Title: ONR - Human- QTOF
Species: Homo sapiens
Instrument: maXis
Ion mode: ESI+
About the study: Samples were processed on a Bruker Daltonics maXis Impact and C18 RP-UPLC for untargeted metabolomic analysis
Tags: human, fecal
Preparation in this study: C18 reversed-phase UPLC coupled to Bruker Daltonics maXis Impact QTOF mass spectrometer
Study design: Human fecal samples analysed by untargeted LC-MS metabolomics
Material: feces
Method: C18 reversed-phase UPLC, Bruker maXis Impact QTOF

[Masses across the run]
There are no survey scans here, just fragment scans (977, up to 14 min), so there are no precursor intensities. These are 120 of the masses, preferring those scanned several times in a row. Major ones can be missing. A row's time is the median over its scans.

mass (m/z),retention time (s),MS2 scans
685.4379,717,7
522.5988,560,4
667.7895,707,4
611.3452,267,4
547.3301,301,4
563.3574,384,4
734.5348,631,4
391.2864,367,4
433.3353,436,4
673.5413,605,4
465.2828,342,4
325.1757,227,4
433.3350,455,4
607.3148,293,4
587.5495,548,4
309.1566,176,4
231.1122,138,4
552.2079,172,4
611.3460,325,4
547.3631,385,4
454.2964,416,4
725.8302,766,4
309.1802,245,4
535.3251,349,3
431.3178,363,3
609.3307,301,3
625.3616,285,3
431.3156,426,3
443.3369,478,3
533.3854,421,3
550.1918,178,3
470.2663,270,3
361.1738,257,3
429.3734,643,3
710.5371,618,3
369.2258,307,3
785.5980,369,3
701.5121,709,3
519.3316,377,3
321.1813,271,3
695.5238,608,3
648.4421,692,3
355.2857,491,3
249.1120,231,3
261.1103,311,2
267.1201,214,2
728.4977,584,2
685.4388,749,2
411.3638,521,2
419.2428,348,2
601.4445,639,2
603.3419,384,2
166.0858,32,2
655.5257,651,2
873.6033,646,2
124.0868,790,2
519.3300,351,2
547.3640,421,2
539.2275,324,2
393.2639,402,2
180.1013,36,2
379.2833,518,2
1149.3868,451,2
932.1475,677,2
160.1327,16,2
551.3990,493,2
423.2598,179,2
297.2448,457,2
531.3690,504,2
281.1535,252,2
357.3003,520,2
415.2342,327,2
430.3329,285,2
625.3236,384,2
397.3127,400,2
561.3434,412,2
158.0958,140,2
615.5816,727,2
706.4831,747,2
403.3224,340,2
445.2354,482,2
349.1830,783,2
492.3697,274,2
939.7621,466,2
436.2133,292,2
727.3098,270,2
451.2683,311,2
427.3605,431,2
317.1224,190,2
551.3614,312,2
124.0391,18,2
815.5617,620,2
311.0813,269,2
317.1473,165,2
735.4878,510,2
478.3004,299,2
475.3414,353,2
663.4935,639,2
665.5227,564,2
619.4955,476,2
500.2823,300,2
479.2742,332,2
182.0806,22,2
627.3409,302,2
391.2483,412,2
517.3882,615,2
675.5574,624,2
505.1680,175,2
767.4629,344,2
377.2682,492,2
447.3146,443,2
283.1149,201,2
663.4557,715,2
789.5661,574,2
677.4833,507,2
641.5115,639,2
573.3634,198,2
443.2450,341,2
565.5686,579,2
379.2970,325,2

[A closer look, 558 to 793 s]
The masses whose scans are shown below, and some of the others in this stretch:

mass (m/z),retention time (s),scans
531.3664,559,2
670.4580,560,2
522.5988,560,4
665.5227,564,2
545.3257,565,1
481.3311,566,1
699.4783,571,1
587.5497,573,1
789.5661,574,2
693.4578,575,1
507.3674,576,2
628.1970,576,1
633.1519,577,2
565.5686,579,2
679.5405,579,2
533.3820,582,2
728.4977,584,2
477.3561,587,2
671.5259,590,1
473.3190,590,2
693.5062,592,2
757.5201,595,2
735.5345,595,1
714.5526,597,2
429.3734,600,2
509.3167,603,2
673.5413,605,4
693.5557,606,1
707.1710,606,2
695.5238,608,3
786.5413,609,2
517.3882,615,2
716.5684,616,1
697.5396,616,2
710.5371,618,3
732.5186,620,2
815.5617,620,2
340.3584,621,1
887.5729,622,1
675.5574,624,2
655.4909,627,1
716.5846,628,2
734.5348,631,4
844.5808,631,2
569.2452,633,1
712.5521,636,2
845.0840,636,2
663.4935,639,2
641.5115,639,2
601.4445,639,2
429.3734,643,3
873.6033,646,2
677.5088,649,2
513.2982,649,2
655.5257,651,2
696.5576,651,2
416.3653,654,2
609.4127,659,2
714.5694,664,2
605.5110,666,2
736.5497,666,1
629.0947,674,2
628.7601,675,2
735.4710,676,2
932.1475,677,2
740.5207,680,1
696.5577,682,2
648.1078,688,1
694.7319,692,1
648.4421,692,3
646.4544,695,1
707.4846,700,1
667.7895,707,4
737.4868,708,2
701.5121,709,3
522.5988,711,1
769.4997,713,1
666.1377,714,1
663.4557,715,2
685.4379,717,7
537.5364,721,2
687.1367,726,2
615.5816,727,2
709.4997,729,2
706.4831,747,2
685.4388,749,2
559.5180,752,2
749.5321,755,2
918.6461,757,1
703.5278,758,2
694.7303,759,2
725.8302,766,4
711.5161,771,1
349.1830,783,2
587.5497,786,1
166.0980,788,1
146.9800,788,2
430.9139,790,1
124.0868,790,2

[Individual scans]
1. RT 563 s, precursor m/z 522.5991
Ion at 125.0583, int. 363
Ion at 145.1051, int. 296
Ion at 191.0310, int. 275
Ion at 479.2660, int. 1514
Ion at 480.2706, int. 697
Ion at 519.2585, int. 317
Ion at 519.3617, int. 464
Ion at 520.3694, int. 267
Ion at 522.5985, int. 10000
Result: Best ion formula, uncertain: C36H76N+.

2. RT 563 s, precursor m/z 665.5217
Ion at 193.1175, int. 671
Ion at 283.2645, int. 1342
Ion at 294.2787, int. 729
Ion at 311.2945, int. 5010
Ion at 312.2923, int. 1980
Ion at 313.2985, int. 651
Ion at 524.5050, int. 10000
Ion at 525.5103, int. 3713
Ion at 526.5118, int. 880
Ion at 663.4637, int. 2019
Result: Likely formula C35H73N2O7P ([M+H]+, ion C35H74N2O7P+). Class: Organic phosphoric acids and derivatives.
Peaks: 524.5050 C33H66NO3+; 312.2923 C19H38NO2+; 311.2945 C20H39O2+; 294.2787 C19H36NO+; 283.2645 C18H35O2+; 193.1175 C7H17N2O4+

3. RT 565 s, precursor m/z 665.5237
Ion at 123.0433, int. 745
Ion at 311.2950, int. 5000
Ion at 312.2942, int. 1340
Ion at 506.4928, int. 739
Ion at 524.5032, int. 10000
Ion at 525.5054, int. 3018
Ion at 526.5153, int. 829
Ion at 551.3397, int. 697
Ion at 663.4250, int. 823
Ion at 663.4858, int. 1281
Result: Likely formula C35H73N2O7P ([M+H]+, ion C35H74N2O7P+). Class: Organic phosphoric acids and derivatives.
Peaks: 524.5032 C33H66NO3+; 506.4928 C33H64NO2+; 311.2950 C20H39O2+; 123.0433 C7H7O2+

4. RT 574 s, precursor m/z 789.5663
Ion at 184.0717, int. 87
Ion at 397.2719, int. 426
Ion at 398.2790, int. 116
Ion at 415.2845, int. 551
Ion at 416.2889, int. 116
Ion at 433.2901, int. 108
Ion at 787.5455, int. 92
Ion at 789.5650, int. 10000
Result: Likely CC(CCC(=O)O)C1CCC2C3C(O)CC4CC(OC(=O)CCC(C)C5CCC6C7CCC8CC(O)CCC8(C)C7CC(O)C56C)CCC4(C)C3CCC12C or a close isomer (C48H78O7, [M+Na]+).
Chance of each structure for C48H78O7 [M+Na]+: CC(CCC(=O)O)C1CCC2C3C(O)CC4CC(OC(=O)CCC(C)C5CCC6C7CCC8CC(O)CCC8(C)C7CC(O)C56C)CCC4(C)C3CCC12C (0.18); CC(CCC(=O)OC1CCC2(C)C(CCC3C2CC(O)C2(C)C(C(C)CCC(=O)O)CCC32)C1)C1CCC2C3CCC4CC(O)CCC4(C)C3CC(O)C12C (0.10); CC(CCC(=O)OC1CCC2(C)C(C1)CC(O)C1C2CCC2(C)C(C(C)CCC(=O)O)CCC12)C1CCC2C3C(O)CC4CC(O)CCC4(C)C3CCC12C (0.07); CC(CCC(=O)OC1CC2CC(O)CCC2(C)C2CCC3(C)C(C(C)CCC(=O)O)CCC3C12)C1CCC2C3C(O)CC4CC(O)CCC4(C)C3CCC12C (0.04); CC(CCC(=O)OC1CCC2(C)C(CCC3C2CC(O)C2(C)C(C(C)CCC(=O)O)CCC32)C1)C1CCC2C3C(O)CC4CC(O)CCC4(C)C3CCC12C (0.03); none of these (0.58)

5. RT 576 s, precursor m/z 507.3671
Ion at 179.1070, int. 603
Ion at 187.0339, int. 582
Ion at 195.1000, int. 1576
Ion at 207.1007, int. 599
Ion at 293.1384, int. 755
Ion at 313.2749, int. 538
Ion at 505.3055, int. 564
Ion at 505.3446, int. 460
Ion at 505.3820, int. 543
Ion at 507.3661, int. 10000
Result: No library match. Ranked ion formulas (unconfirmed): C25H51N2O8+ 0.10.

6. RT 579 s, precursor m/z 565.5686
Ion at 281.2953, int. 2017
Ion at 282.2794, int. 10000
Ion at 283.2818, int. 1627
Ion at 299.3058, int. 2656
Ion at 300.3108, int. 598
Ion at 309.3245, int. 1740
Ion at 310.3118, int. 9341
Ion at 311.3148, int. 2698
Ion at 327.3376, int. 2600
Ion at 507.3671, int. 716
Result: Likely N-[2-(hexadecanoylamino)ethyl]octadecanamide, CCCCCCCCCCCCCCCCCC(=O)NCCNC(=O)CCCCCCCCCCCCCCC or a close isomer (C36H72N2O2, [M+H]+).
Peaks: 327.3376 C20H43N2O+; 310.3118 C20H40NO+; 309.3245 C20H41N2+; 299.3058 C18H39N2O+; 282.2794 C18H36NO+; 281.2953 C18H37N2+

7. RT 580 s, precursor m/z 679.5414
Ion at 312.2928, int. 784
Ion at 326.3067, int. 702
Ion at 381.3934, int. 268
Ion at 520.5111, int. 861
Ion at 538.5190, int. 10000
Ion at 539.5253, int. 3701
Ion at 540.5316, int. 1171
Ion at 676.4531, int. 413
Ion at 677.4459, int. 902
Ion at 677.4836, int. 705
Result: Tentatively the lipid PE-Cer 34:0;O3 (C36H75N2O7P, [M+H]+).
Peaks: 538.5190 C34H68NO3+; 520.5111 C34H66NO2+; 326.3067 C20H40NO2+; 312.2928 C19H38NO2+

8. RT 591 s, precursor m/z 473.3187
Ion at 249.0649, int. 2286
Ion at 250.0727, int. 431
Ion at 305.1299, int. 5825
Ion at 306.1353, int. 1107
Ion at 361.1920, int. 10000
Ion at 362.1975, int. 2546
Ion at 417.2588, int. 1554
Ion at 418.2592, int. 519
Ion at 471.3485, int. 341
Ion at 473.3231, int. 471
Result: Likely formula C29H45O3P ([M+H]+, ion C29H46O3P+). Class: Benzene and substituted derivatives.
Chance of each structure for C29H45O3P [M+H]+: CC(C)(C)c1ccc(OP(C)(=O)Oc2ccc(C(C)(C)C)cc2C(C)(C)C)c(C(C)(C)C)c1 (0.25); bis(2,4-ditert-butylphenyl) methyl phosphite, COP(Oc1ccc(C(C)(C)C)cc1C(C)(C)C)Oc1ccc(C(C)(C)C)cc1C(C)(C)C (0.14); Cc1cc(C(C)(C)C)c(OP(O)Oc2ccc(C(C)(C)C)cc2C(C)(C)C)c(C(C)(C)C)c1 (0.11); none of these (0.50)
Peaks: 473.3231 precursor; 417.2588 C25H38O3P+; 361.1920 C21H30O3P+; 305.1299 C17H22O3P+

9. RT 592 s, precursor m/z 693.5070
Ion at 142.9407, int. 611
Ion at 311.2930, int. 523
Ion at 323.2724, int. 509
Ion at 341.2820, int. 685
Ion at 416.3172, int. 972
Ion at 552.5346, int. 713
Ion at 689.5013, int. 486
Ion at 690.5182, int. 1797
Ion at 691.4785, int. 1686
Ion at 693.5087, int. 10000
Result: Ion formula C42H70NaO6+; adduct and structure open. Another ion of the same compound would help confirm this.
Peaks: 693.5087 precursor; 311.2930 C20H39O2+

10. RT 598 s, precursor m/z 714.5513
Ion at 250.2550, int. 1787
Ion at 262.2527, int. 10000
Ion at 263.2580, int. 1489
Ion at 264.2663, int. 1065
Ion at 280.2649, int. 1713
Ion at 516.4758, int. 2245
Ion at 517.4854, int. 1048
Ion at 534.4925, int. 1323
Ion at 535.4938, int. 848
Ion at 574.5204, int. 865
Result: Tentatively the lipid HexCer 34:2;O3 (C40H75NO9, [M+H]+).
Peaks: 574.5204 C37H68NO3+; 535.4938 C38H63O+; 534.4925 C34H64NO3+; 517.4854 C31H65O5+; 516.4758 C34H62NO2+; 280.2649 C18H34NO+; 264.2663 C18H34N+; 262.2527 C18H32N+; 250.2550 C17H32N+

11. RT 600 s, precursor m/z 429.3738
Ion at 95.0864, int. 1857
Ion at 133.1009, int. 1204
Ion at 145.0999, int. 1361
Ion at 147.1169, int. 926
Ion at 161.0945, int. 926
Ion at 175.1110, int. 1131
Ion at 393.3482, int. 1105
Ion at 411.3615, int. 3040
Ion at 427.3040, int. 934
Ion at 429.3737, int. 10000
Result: Likely formula C29H48O2 ([M+H]+, ion C29H49O2+).
Chance of each structure for C29H48O2 [M+H]+: 6alpha-hydroxystigmast-4-en-3-one, CCC(CCC(C)C1CCC2C3CC(O)C4=CC(=O)CCC4(C)C3CCC12C)C(C)C (0.19); CCC(CCC(C)C1CCC2C3C(=O)C=C4CC(O)CCC4(C)C3CCC12C)C(C)C (0.12); CCC(CCC(C)C1CCC2C3C(C=O)=C4CC(O)CCC4(C)C3CCC12C)C(C)C (0.07); none of these (0.62)
Peaks: 429.3737 precursor; 411.3615 C29H47O+; 393.3482 C29H45+; 175.1110 C12H15O+; 147.1169 C11H15+; 145.0999 C11H13+; 133.1009 C10H13+; 95.0864 C7H11+

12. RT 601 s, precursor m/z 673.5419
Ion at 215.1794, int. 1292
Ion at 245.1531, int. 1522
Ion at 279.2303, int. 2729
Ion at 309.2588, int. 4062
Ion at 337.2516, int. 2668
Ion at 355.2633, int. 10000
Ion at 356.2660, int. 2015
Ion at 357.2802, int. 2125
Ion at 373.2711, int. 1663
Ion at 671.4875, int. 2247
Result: Best ion formula, uncertain: C42H73O6+. Class: Steroids and steroid derivatives.
Peaks: 373.2711 C24H37O3+; 357.2802 C24H37O2+; 355.2633 C24H35O2+; 337.2516 C24H33O+; 309.2588 C23H33+; 279.2303 C18H31O2+; 245.1531 C16H21O2+; 215.1794 C16H23+

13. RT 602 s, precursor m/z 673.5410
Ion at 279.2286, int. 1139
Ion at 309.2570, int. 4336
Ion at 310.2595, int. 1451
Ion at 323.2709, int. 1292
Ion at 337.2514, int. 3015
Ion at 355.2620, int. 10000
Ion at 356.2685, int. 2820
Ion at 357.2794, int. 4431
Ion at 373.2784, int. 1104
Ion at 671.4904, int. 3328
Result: Likely CCCCCCCCC=CCCCCCCCC(=O)OC1CCC2(C)C(C1)CC(O)C1C2CC(O)C2(C)C(C(C)CCC(=O)O)CCC12 or a close isomer (C42H72O6, [M+H]+). Class: Steroids and steroid derivatives.
Chance of each structure for C42H72O6 [M+H]+: CCCCCCCCC=CCCCCCCCC(=O)OC1CCC2(C)C(C1)CC(O)C1C2CC(O)C2(C)C(C(C)CCC(=O)O)CCC12 (0.08); CCCCCCC(O)CC=CCCCCCCCC(=O)OC1CCC2(C)C(CCC3C2CC(O)C2(C)C(C(C)CCC(=O)O)CCC32)C1 (in silico) (0.03); none of these (0.89)
Peaks: 373.2784 C24H37O3+; 357.2794 C24H37O2+; 355.2620 C24H35O2+; 337.2514 C24H33O+; 323.2709 C24H35+; 309.2570 C23H33+

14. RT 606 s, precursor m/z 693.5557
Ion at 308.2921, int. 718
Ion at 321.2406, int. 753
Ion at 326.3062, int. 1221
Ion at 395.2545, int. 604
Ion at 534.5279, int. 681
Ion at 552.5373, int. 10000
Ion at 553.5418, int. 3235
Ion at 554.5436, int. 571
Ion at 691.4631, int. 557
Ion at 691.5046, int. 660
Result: Probably PE-Cer 35:0;O3, C37H77N2O7P, as [M+H]+.
Peaks: 552.5373 C35H70NO3+; 534.5279 C35H68NO2+; 395.2545 C19H40O6P+; 326.3062 C20H40NO2+; 308.2921 C20H38NO+

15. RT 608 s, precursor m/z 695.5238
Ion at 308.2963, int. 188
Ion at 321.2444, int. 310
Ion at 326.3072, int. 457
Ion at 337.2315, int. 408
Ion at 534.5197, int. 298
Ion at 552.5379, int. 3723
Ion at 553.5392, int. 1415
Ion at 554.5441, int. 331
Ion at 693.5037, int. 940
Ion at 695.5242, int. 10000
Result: Comes out with scan 13, and together they fit one molecule, C42H72O6, as [M+H]+ there and [M+Na]+ here. The ion is then C42H72NaO6+.

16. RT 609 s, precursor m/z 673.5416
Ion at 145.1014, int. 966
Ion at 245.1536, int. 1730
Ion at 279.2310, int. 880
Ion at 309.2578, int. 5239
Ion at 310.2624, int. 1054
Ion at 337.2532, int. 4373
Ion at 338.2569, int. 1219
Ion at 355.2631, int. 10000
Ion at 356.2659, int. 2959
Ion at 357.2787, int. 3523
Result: Likely formula C42H72O6 ([M+H]+, ion C42H73O6+). Class: Steroids and steroid derivatives.
Chance of each structure for C42H72O6 [M+H]+: CCCCCCC(O)CCCCCCCCCCC(=O)OC1CCC2(C)C(CCC3C2CC(=O)C2(C)C(C(C)CCC(=O)O)CCC32)C1 (in silico) (0.09); CCCCCCCCC=CCCCCCCCC(=O)OC1CCC2(C)C(C1)CC(O)C1C2CC(O)C2(C)C(C(C)CCC(=O)O)CCC12 (0.07); none of these (0.84)
Peaks: 357.2787 C24H37O2+; 355.2631 C24H35O2+; 337.2532 C24H33O+; 309.2578 C23H33+; 279.2310 C18H31O2+; 245.1536 C16H21O2+; 145.1014 C11H13+

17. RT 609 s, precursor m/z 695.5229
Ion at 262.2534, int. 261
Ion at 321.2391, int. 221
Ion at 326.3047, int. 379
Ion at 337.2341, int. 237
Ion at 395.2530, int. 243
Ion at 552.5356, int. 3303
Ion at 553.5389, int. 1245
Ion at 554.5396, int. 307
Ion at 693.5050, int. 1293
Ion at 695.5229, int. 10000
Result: Comes out with scan 13, and the two masses fit one molecule, C42H72O6, as [M+H]+ there and [M+Na]+ here. So this ion is probably C42H72NaO6+.

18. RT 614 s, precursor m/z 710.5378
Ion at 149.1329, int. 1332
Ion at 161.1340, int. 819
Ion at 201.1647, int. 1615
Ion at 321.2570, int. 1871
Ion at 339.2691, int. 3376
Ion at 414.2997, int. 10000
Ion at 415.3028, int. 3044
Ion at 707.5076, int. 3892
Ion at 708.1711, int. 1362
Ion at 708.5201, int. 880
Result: Best ion formula, uncertain: C44H72NO6+.
Chance of each structure for C44H71NO6 [M+H]+: CCC=CCC=CCC=CCCCCCCCC(=O)OC1CCC2(C)C(CCC3C2CC(O)C2(C)C(C(C)CCC(=O)NCC(=O)O)CCC32)C1 (0.29); none of these (0.71)
Peaks: 414.2997 C26H40NO3+; 339.2691 C24H35O+; 321.2570 C24H33+; 201.1647 C15H21+; 161.1340 C12H17+; 149.1329 C11H17+

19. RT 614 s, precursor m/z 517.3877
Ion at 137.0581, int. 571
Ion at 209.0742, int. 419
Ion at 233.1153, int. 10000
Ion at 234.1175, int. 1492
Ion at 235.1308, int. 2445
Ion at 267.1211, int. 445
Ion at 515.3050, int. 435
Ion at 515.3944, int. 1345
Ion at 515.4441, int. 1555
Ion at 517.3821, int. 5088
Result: Likely formula C30H54O5 ([M+Na]+, ion C30H54NaO5+).
Peaks: 517.3821 precursor; 137.0581 C6H10NaO2+

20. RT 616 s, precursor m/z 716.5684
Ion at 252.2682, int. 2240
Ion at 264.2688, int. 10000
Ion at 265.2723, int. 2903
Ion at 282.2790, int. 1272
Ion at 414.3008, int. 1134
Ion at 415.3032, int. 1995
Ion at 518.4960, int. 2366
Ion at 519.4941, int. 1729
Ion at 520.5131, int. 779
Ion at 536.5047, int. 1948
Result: Tentatively the lipid HexCer 34:1;O3 (C40H77NO9, [M+H]+).
Peaks: 536.5047 C34H66NO3+; 520.5131 C34H66NO2+; 519.4941 C38H63+; 518.4960 C34H64NO2+; 415.3032 C23H43O6+; 282.2790 C18H36NO+; 264.2688 C18H34N+; 252.2682 C17H34N+

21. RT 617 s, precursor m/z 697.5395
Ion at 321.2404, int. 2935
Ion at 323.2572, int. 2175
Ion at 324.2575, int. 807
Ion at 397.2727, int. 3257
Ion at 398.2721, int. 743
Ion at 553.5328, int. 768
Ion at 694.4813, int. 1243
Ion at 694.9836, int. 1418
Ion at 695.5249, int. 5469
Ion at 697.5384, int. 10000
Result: Best ion formula, uncertain: C42H74NaO6+.

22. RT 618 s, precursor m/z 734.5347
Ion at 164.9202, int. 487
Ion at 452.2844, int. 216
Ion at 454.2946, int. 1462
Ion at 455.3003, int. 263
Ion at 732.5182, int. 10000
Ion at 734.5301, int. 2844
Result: Best ion formula, uncertain: C44H73NNaO6+. This scan alone may not settle the call.

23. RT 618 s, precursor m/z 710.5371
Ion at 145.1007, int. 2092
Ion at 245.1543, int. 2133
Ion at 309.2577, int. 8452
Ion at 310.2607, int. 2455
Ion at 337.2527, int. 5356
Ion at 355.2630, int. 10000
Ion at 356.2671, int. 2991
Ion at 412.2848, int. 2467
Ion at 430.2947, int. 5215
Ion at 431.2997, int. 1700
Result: Likely formula C44H71NO6 ([M+H]+, ion C44H72NO6+). Class: Steroids and steroid derivatives. This scan alone may not settle the call.
Chance of each structure for C44H71NO6 [M+H]+: CCCCCC=CCC=CCCCCCCCC(=O)OC1CCC2(C)C(CCC3C2CC(=O)C2(C)C(C(C)CCC(=O)NCC(=O)O)CCC32)C1 (in silico) (0.17); none of these (0.83)
Peaks: 430.2947 C26H40NO4+; 412.2848 C26H38NO3+; 355.2630 C24H35O2+; 337.2527 C24H33O+; 309.2577 C23H33+; 245.1543 C16H21O2+; 145.1007 C11H13+

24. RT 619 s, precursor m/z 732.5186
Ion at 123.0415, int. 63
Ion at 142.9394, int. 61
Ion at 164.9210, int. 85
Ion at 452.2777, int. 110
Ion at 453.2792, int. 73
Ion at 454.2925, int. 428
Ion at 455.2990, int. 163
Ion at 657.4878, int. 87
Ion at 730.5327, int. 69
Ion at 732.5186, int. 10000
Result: Elutes with scan 23, and the two masses fit one molecule, C44H71NO6, as [M+H]+ there and [M+Na]+ here. That would make the ion C44H71NNaO6+.
Peaks: 732.5186 precursor; 657.4878 C42H66NaO4+; 123.0415 C5H8NaO2+

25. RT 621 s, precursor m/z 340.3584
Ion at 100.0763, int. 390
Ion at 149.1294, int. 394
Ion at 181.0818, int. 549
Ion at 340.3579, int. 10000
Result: Best ion formula, uncertain: C22H46NO+. This scan alone may not settle the call.

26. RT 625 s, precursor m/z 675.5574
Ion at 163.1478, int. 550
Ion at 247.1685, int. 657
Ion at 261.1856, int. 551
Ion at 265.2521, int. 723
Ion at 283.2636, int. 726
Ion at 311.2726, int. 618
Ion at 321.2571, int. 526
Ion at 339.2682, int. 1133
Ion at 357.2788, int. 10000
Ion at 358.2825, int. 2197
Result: Ion formula C42H75O6+; adduct and structure open.
Peaks: 357.2788 C24H37O2+; 339.2682 C24H35O+; 321.2571 C24H33+; 311.2726 C23H35+; 283.2636 C18H35O2+; 265.2521 C18H33O+; 261.1856 C17H25O2+; 247.1685 C16H23O2+; 163.1478 C12H19+

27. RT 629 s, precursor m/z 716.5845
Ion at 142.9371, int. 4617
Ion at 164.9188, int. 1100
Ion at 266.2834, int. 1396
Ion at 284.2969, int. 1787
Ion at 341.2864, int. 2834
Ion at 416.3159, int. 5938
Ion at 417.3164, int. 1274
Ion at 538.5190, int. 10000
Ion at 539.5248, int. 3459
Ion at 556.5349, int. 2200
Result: Likely formula C44H77NO6 ([M+H]+, ion C44H78NO6+).
Chance of each structure for C44H77NO6 [M+H]+: CCCCCCC(O)CCCCCCCCCCC(=O)OC1CCC2(C)C(CCC3C2CCC2(C)C(C(C)CCC(=O)NCC(=O)O)CCC32)C1 (in silico) (0.16); CCCCCCC(O)CCCCCCCCCCC(=O)OC1CC2C(CCC3CCCCC32C)C2CCC(C(C)CCC(=O)NCC(=O)O)C12C (in silico) (0.04); none of these (0.80)
Peaks: 556.5349 C34H70NO4+; 538.5190 C34H68NO3+; 416.3159 C26H42NO3+; 341.2864 C24H37O+; 284.2969 C18H38NO+; 266.2834 C18H36N+

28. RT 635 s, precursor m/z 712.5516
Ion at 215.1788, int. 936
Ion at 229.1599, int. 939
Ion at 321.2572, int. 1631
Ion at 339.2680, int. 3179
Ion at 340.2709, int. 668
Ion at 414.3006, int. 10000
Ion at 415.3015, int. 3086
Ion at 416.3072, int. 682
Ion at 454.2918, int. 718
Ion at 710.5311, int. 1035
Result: [M+H]+ of C44H73NO6; a weak lead is CCCCCC=CCC=CCCCCCCCC(=O)OC1CCC2(C)C(CCC3C2CC(O)C2(C)C(C(C)CCC(=O)NCC(=O)O)CCC32)C1 or something close to it.
Peaks: 454.2918 C28H40NO4+; 414.3006 C26H40NO3+; 339.2680 C24H35O+; 321.2572 C24H33+; 229.1599 C16H21O+; 215.1788 C16H23+

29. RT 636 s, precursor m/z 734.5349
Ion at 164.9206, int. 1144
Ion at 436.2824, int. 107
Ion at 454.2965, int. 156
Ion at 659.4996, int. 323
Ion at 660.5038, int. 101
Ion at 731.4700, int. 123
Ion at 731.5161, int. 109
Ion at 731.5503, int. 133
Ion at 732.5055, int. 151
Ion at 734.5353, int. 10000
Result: Appears at about the same time as scan 28, and the two masses fit one molecule, C44H73NO6, as [M+H]+ there and [M+Na]+ here. So this ion is probably C44H73NNaO6+.

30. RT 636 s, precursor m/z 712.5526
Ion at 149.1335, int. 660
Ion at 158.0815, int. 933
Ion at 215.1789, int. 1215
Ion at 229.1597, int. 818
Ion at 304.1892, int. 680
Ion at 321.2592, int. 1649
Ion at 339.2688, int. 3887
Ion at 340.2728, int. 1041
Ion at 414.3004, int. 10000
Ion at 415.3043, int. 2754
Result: [M+H]+ of C44H73NO6; a weak lead is CCCCCC=CCC=CCCCCCCCC(=O)OC1CCC2(C)C(CCC3C2CC(O)C2(C)C(C(C)CCC(=O)NCC(=O)O)CCC32)C1 or something close to it. Class: Steroids and steroid derivatives.
Peaks: 414.3004 C26H40NO3+; 339.2688 C24H35O+; 321.2592 C24H33+; 229.1597 C16H21O+; 215.1789 C16H23+; 158.0815 C7H12NO3+; 149.1335 C11H17+

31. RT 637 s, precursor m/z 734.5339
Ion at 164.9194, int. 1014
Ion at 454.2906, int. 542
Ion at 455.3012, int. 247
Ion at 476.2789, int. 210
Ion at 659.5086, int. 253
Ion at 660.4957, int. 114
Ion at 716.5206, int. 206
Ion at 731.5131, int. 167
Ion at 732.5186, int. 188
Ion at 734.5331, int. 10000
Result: Appears at about the same time as scan 28, and the two masses fit one molecule, C44H73NO6, as [M+H]+ there and [M+Na]+ here. The ion is then C44H73NNaO6+.

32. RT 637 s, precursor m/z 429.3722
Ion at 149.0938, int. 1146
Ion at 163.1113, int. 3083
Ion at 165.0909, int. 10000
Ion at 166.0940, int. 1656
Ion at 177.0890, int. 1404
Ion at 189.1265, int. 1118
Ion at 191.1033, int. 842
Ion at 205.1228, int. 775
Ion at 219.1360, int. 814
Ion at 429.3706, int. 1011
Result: Ion formula C29H49O2+; adduct and structure open. Class: Prenol lipids.
Chance of each structure for C29H48O2 [M+H]+: Cc1c(C)c2c(c(C)c1O)CCC(C)(C=CCC(C)CCCC(C)CCCC(C)C)O2 (0.26); none of these (0.74)
Peaks: 429.3706 precursor; 219.1360 C14H19O2+; 205.1228 C13H17O2+; 189.1265 C13H17O+; 165.0909 C10H13O2+; 163.1113 C11H15O+

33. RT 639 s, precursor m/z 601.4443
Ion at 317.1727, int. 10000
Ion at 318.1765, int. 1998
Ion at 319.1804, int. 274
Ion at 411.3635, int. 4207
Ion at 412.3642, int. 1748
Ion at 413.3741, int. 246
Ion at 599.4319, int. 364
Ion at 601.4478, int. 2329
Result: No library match. Ranked ion formulas (unconfirmed): C32H61N2O8+ 0.10.

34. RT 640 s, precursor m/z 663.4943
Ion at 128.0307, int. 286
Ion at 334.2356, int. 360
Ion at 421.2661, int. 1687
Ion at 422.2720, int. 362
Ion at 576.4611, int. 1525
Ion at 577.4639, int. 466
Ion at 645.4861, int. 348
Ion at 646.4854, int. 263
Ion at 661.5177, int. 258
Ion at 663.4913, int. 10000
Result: [M+Na]+ of C36H68N2O7; a weak lead is Topostin D (D640), CCCCCCCCCCCCCC(CC(=O)NCC(=O)NC(CO)C(=O)O)OC(=O)CCCCCCCCCCCC(C)C or something close to it.
Peaks: 663.4913 precursor; 645.4861 C36H66N2NaO6+; 421.2661 C21H38N2NaO5+; 128.0307 C3H7NNaO3+

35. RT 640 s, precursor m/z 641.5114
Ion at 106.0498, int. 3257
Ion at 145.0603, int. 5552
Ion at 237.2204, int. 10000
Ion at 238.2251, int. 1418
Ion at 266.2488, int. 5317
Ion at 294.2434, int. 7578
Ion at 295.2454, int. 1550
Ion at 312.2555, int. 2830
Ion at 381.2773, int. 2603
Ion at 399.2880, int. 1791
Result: Elutes with scan 34, and the two masses fit one molecule, C36H68N2O7, as [M+Na]+ there and [M+H]+ here. That would make the ion C36H69N2O7+.
Chance of each structure for C36H68N2O7 [M+H]+: Topostin D (D640), CCCCCCCCCCCCCC(CC(=O)NCC(=O)NC(CO)C(=O)O)OC(=O)CCCCCCCCCCCC(C)C (0.21); CC(C)CCCCCCCCCCCC(=O)OC(CCCCCCCCCCC(C)C)CC(=O)NCC(=O)NC(CO)C(=O)O (0.20); NAGlySer 15:0/16:0, CCCCCCCCCCCCCCC(=O)OC(CCCCCCCC)CCCCCCC(=O)NCC(=O)NC(CO)C(=O)O (0.13); none of these (0.46)
Peaks: 399.2880 C21H39N2O5+; 381.2773 C21H37N2O4+; 312.2555 C18H34NO3+; 294.2434 C18H32NO2+; 266.2488 C17H32NO+; 237.2204 C16H29O+; 145.0603 C5H9N2O3+; 106.0498 C3H8NO3+

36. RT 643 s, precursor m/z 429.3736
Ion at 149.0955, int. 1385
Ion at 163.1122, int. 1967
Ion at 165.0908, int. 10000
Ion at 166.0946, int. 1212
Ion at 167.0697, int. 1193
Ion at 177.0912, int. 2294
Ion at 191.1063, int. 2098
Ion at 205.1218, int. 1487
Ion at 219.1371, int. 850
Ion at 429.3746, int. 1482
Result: Ion formula C29H49O2+; adduct and structure open. Class: Prenol lipids.
Chance of each structure: Cc1c(C)c2c(c(C)c1O)C=CC(C)(CCCC(C)CCCC(C)CCCC(C)C)O2 as [M+H]+ (0.12); Tocopherylquinone, CC1=C(C)C(=O)C(CCC(C)(O)CCCC(C)CCCC(C)CCCC(C)C)=C(C)C1=O as [M+H-H2O]+ (0.09); Cc1c(C)c2c(c(C)c1O)CCC(C)(CCCC(C)CCCC(C)CCCC(C)(C)O)O2 as [M+H-H2O]+ (0.04); 13-hydroxy-alpha-tocopherol, Cc1c(C)c2c(c(C)c1O)CCC(C)(CCCC(C)CCCC(C)CCCC(C)CO)O2 as [M+H-H2O]+ (0.03); none of these (0.72)
Peaks: 429.3746 precursor; 219.1371 C14H19O2+; 205.1218 C13H17O2+; 191.1063 C12H15O2+; 177.0912 C11H13O2+; 165.0908 C10H13O2+; 163.1122 C11H15O+; 149.0955 C10H13O+

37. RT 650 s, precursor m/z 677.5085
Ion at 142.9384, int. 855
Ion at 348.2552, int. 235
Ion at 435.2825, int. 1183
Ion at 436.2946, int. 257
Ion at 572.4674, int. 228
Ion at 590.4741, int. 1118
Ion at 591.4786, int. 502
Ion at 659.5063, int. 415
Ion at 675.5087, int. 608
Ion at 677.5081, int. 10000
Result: Likely formula C37H70N2O7 ([M+Na]+, ion C37H70N2NaO7+). Class: Carboxylic acids and derivatives. This scan alone may not settle the call.
Chance of each structure for C37H70N2O7 [M+Na]+: CC(C)CCCCCCCCCCCC(=O)OC(CCCCCCCCCCCC(C)C)CC(=O)NCC(=O)NC(CO)C(=O)O (0.43); NAGlySer 15:0/17:0, CCCCCCCCCCCCCCC(=O)OC(CCCCCCCC)CCCCCCCC(=O)NCC(=O)NC(CO)C(=O)O (0.06); CCCC(C)CCCCCCCCCC(CC(=O)NCC(=O)NC(CO)C(=O)O)OC(=O)CCCCCCCCCCCC(C)C (0.04); none of these (0.47)
Peaks: 677.5081 precursor; 659.5063 C37H68N2NaO6+; 435.2825 C22H40N2NaO5+

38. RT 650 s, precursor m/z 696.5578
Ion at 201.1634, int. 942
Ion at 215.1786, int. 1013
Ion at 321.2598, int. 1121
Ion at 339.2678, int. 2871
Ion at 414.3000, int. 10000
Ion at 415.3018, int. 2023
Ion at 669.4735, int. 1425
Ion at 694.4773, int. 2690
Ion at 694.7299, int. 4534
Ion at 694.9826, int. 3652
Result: Likely formula C44H75NO6 ([M+H-H2O]+, ion C44H74NO5+). This scan alone may not settle the call.
Chance of each structure for C44H75NO6 [M+H-H2O]+: CCCCCCCCC=CCCCCCCCC(=O)OC1CCC2(C)C(CCC3C2CC(O)C2(C)C(C(C)CCC(=O)NCC(=O)O)CCC32)C1 (in silico) (0.12); none of these (0.88)
Peaks: 414.3000 C26H40NO3+; 339.2678 C24H35O+; 321.2598 C24H33+; 215.1786 C16H23+; 201.1634 C15H21+

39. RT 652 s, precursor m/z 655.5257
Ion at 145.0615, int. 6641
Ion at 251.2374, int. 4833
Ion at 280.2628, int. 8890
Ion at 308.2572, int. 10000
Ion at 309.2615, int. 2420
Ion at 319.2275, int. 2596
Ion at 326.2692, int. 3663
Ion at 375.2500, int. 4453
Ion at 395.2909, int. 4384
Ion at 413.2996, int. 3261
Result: Comes out with scan 37, and together they fit one molecule, C37H70N2O7, as [M+Na]+ there and [M+H]+ here. The ion is then C37H71N2O7+.
Chance of each structure for C37H70N2O7 [M+H]+: CC(C)CCCCCCCCCCCC(=O)OC(CCCCCCCCCCCC(C)C)CC(=O)NCC(=O)NC(CO)C(=O)O (0.49); NAGlySer 15:0/17:0, CCCCCCCCCCCCCCC(=O)OC(CCCCCCCC)CCCCCCCC(=O)NCC(=O)NC(CO)C(=O)O (0.05); none of these (0.46)
Peaks: 413.2996 C22H41N2O5+; 395.2909 C22H39N2O4+; 375.2500 C18H35N2O6+; 326.2692 C19H36NO3+; 308.2572 C19H34NO2+; 280.2628 C18H34NO+; 251.2374 C17H31O+; 145.0615 C5H9N2O3+

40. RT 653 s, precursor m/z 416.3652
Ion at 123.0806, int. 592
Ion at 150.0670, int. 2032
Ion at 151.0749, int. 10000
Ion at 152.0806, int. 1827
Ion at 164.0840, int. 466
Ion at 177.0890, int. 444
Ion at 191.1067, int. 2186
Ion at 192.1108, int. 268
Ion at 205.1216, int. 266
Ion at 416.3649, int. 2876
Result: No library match. Ranked ion formulas (unconfirmed): C26H46N3O+ 0.22.

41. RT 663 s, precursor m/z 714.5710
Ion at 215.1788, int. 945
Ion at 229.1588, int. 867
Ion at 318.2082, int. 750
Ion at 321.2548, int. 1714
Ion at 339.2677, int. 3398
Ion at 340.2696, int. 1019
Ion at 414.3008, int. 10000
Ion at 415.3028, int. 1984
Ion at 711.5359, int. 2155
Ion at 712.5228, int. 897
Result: Likely formula C44H75NO6 ([M+H]+, ion C44H76NO6+). Class: Steroids and steroid derivatives.
Chance of each structure for C44H75NO6 [M+H]+: CCCCCCCCC=CCCCCCCCC(=O)OC1CCC2(C)C(CCC3C2CC(O)C2(C)C(C(C)CCC(=O)NCC(=O)O)CCC32)C1 (in silico) (0.14); none of these (0.86)
Peaks: 414.3008 C26H40NO3+; 339.2677 C24H35O+; 321.2548 C24H33+; 318.2082 C19H28NO3+; 229.1588 C16H21O+; 215.1788 C16H23+

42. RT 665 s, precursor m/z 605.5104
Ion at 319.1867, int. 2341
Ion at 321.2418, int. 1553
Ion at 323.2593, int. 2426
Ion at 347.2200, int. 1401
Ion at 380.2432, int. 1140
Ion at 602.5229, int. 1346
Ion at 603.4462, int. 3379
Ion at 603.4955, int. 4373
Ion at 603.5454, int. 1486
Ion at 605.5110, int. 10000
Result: Ion formula C36H70NaO5+; adduct and structure open. Another ion of the same compound would help confirm this.

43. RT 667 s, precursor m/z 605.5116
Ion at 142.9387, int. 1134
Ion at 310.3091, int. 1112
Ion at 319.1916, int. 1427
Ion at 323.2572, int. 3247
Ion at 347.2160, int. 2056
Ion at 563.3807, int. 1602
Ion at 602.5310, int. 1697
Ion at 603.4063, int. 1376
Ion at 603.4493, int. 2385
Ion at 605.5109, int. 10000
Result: Best ion formula, uncertain: C36H70NaO5+. Another ion of the same compound would help confirm this.

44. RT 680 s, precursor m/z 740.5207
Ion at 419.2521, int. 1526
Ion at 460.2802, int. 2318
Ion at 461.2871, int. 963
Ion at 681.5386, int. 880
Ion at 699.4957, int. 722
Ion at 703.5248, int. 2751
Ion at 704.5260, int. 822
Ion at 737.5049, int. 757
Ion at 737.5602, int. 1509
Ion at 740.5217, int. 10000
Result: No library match. Ranked ion formulas (unconfirmed): C39H76NNaO8P+ 0.26.

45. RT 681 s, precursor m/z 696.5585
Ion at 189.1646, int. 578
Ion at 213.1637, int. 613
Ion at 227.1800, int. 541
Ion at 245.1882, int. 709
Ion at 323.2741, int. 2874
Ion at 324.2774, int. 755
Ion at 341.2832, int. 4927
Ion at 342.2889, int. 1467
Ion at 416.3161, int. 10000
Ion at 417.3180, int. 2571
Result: Likely CCCCCC=CCC=CCCCCCCCC(=O)OC1CCC2(C)C(CCC3C2CCC2(C)C(C(C)CCC(=O)NCC(=O)O)CCC32)C1 or a close isomer (C44H73NO5, [M+H]+). Class: Steroids and steroid derivatives.
Peaks: 416.3161 C26H42NO3+; 341.2832 C24H37O+; 323.2741 C24H35+; 245.1882 C17H25O+; 227.1800 C17H23+; 213.1637 C16H21+; 189.1646 C14H21+

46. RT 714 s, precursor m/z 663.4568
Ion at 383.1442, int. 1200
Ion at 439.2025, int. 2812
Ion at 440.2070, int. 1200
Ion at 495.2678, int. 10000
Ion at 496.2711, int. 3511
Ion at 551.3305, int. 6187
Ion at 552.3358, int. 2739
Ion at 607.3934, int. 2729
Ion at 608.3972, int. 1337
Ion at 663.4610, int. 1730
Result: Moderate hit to Tris(2,4-di-tert-butylphenyl)phosphate, CC(C)(C)c1ccc(OP(=O)(Oc2ccc(C(C)(C)C)cc2C(C)(C)C)Oc2ccc(C(C)(C)C)cc2C(C)(C)C)c(C(C)(C)C)c1; C42H63O4P as [M+H]+. The formula is firmer than the structure. (Organic phosphoric acids and derivatives).
Peaks: 663.4610 precursor; 607.3934 C38H56O4P+; 551.3305 C34H48O4P+; 495.2678 C30H40O4P+; 439.2025 C26H32O4P+; 383.1442 C22H24O4P+

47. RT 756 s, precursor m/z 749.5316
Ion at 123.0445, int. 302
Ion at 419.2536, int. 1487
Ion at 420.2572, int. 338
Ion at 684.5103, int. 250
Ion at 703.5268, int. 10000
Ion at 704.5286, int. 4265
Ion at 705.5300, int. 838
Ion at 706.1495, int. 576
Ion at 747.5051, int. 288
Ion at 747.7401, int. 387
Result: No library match. Ranked ion formulas (unconfirmed): C42H73N2O9+ 0.39. Mass differences fit CH2O2 to 703.5268.

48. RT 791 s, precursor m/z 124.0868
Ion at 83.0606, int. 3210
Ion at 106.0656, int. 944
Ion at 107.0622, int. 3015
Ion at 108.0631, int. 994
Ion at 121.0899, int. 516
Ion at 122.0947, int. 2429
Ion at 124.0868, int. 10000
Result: Ion formula C6H10N3+; adduct and structure open. Class: Diazines.
Peaks: 124.0868 precursor; 107.0622 C6H7N2+; 83.0606 C4H7N2+

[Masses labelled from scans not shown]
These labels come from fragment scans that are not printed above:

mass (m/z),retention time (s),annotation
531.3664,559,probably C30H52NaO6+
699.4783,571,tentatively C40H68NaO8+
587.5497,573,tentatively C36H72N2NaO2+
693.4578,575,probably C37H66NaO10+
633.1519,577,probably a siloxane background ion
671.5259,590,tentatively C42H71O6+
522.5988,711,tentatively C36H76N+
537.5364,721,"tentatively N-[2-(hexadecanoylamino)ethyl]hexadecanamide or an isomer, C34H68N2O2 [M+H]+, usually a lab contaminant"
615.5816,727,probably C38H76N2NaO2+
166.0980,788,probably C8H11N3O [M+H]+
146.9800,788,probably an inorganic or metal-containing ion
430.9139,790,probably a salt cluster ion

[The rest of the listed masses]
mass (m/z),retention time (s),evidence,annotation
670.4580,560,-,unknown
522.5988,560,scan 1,tentatively C36H76N+
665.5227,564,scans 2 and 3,probably C35H73N2O7P [M+H]+
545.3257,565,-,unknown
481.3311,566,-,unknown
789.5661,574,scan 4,"likely CC(CCC(=O)O)C1CCC2C3C(O)CC4CC(OC(=O)CCC(C)C5CCC6C7CCC8CC(O)CCC8(C)C7CC(O)C56C)CCC4(C)C3CCC12C or an isomer, C48H78O7 [M+Na]+"
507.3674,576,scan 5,unknown
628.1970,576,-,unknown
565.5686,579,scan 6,"likely N-[2-(hexadecanoylamino)ethyl]octadecanamide or an isomer, C36H72N2O2 [M+H]+, usually a lab contaminant"
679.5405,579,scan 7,"tentatively PE-Cer 34:0;O3, C36H75N2O7P [M+H]+"
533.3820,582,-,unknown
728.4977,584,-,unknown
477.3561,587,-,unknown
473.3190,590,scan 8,probably C29H45O3P [M+H]+
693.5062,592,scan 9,probably C42H70NaO6+
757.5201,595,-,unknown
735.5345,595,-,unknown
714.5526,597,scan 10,"tentatively HexCer 34:2;O3, C40H75NO9 [M+H]+"
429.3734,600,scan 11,probably C29H48O2 [M+H]+
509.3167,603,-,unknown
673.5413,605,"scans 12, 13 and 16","likely CCCCCCCCC=CCCCCCCCC(=O)OC1CCC2(C)C(C1)CC(O)C1C2CC(O)C2(C)C(C(C)CCC(=O)O)CCC12 or an isomer, C42H72O6 [M+H]+"
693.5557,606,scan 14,"likely PE-Cer 35:0;O3, C37H77N2O7P [M+H]+"
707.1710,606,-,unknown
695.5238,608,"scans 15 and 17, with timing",probably [M+Na]+ of the molecule that gives 673.5413 (C42H72O6)
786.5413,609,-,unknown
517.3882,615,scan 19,probably C30H54O5 [M+Na]+
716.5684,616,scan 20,"tentatively HexCer 34:1;O3, C40H77NO9 [M+H]+"
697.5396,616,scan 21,tentatively C42H74NaO6+
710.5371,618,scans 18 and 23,probably C44H71NO6 [M+H]+
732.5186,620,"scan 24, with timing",probably [M+Na]+ of the molecule that gives 710.5371 (C44H71NO6)
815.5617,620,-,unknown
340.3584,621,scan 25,tentatively C22H46NO+
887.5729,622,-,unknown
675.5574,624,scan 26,C42H75O6+
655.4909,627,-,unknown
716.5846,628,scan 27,probably C44H77NO6 [M+H]+
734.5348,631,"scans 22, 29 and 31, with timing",probably [M+Na]+ of the molecule that gives 712.5521 (C44H73NO6)
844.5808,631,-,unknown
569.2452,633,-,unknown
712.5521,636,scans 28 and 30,"tentatively CCCCCC=CCC=CCCCCCCCC(=O)OC1CCC2(C)C(CCC3C2CC(O)C2(C)C(C(C)CCC(=O)NCC(=O)O)CCC32)C1 or an isomer, C44H73NO6 [M+H]+"
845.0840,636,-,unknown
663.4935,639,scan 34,"tentatively Topostin D (D640) or an isomer, C36H68N2O7 [M+Na]+"
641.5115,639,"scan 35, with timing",probably [M+H]+ of the molecule that gives 663.4935 (tentatively Topostin D (D640) or an isomer)
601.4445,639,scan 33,unknown
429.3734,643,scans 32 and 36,C29H49O2+
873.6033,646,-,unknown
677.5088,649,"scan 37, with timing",probably [M+Na]+ of the molecule that gives 655.5257 (C37H70N2O7)
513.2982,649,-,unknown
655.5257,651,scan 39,probably C37H70N2O7 [M+H]+
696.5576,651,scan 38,probably C44H75NO6 [M+H-H2O]+
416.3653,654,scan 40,unknown
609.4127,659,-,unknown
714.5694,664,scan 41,probably C44H75NO6 [M+H]+
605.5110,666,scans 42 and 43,probably C36H70NaO5+
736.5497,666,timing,probably [M+Na]+ of the molecule that gives 714.5694 (C44H75NO6)
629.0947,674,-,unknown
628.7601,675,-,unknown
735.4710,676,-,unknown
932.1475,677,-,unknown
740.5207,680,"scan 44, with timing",probably [M+2Na-H]+ of the molecule that gives 696.5577 (C44H73NO5)
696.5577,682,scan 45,"likely CCCCCC=CCC=CCCCCCCCC(=O)OC1CCC2(C)C(CCC3C2CCC2(C)C(C(C)CCC(=O)NCC(=O)O)CCC32)C1 or an isomer, C44H73NO5 [M+H]+"
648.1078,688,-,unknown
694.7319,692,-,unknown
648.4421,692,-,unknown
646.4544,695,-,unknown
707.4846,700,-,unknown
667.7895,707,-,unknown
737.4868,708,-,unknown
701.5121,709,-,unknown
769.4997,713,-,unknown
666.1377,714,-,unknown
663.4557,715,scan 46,"tentatively Tris(2,4-di-tert-butylphenyl)phosphate or an isomer, C42H63O4P [M+H]+, usually a lab contaminant"
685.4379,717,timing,"probably [M+Na]+ of the molecule that gives 663.4557 (tentatively Tris(2,4-di-tert-butylphenyl)phosphate or an isomer), usually a lab contaminant"
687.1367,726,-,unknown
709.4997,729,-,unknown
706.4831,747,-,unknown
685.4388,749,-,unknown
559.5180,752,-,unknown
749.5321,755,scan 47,unknown
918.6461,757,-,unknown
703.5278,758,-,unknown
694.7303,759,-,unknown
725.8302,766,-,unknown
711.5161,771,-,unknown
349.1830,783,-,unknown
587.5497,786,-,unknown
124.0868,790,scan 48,C6H10N3+

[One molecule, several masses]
- At 605 s, 2 masses probably come from one molecule, likely CCCCCCCCC=CCCCCCCCC(=O)OC1CCC2(C)C(C1)CC(O)C1C2CC(O)C2(C)C(C(C)CCC(=O)O)CCC12 or an isomer (C42H72O6): 673.5413 [M+H]+ and 695.5238 [M+Na]+.
- At 618 s, 2 masses probably come from one molecule, C44H71NO6: 710.5371 [M+H]+ and 732.5186 [M+Na]+.
- At 636 s, 2 masses probably come from one molecule, tentatively CCCCCC=CCC=CCCCCCCCC(=O)OC1CCC2(C)C(CCC3C2CC(O)C2(C)C(C(C)CCC(=O)NCC(=O)O)CCC32)C1 or an isomer (C44H73NO6): 712.5521 [M+H]+ and 734.5348 [M+Na]+.
- At 639 s, 2 masses probably come from one molecule, tentatively Topostin D (D640) or an isomer (C36H68N2O7): 663.4935 [M+Na]+ and 641.5115 [M+H]+.
- At 651 s, 2 masses probably come from one molecule, C37H70N2O7: 655.5257 [M+H]+ and 677.5088 [M+Na]+.
- At 664 s, 2 masses probably come from one molecule, C44H75NO6: 714.5694 [M+H]+ and 736.5497 [M+Na]+.
- At 682 s, 2 masses probably come from one molecule, likely CCCCCC=CCC=CCCCCCCCC(=O)OC1CCC2(C)C(CCC3C2CCC2(C)C(C(C)CCC(=O)NCC(=O)O)CCC32)C1 or an isomer (C44H73NO5): 696.5577 [M+H]+ and 740.5207 [M+2Na-H]+.
- At 715 s, 2 masses probably come from one molecule, tentatively Tris(2,4-di-tert-butylphenyl)phosphate or an isomer (C42H63O4P), usually a lab contaminant: 663.4557 [M+H]+ and 685.4379 [M+Na]+.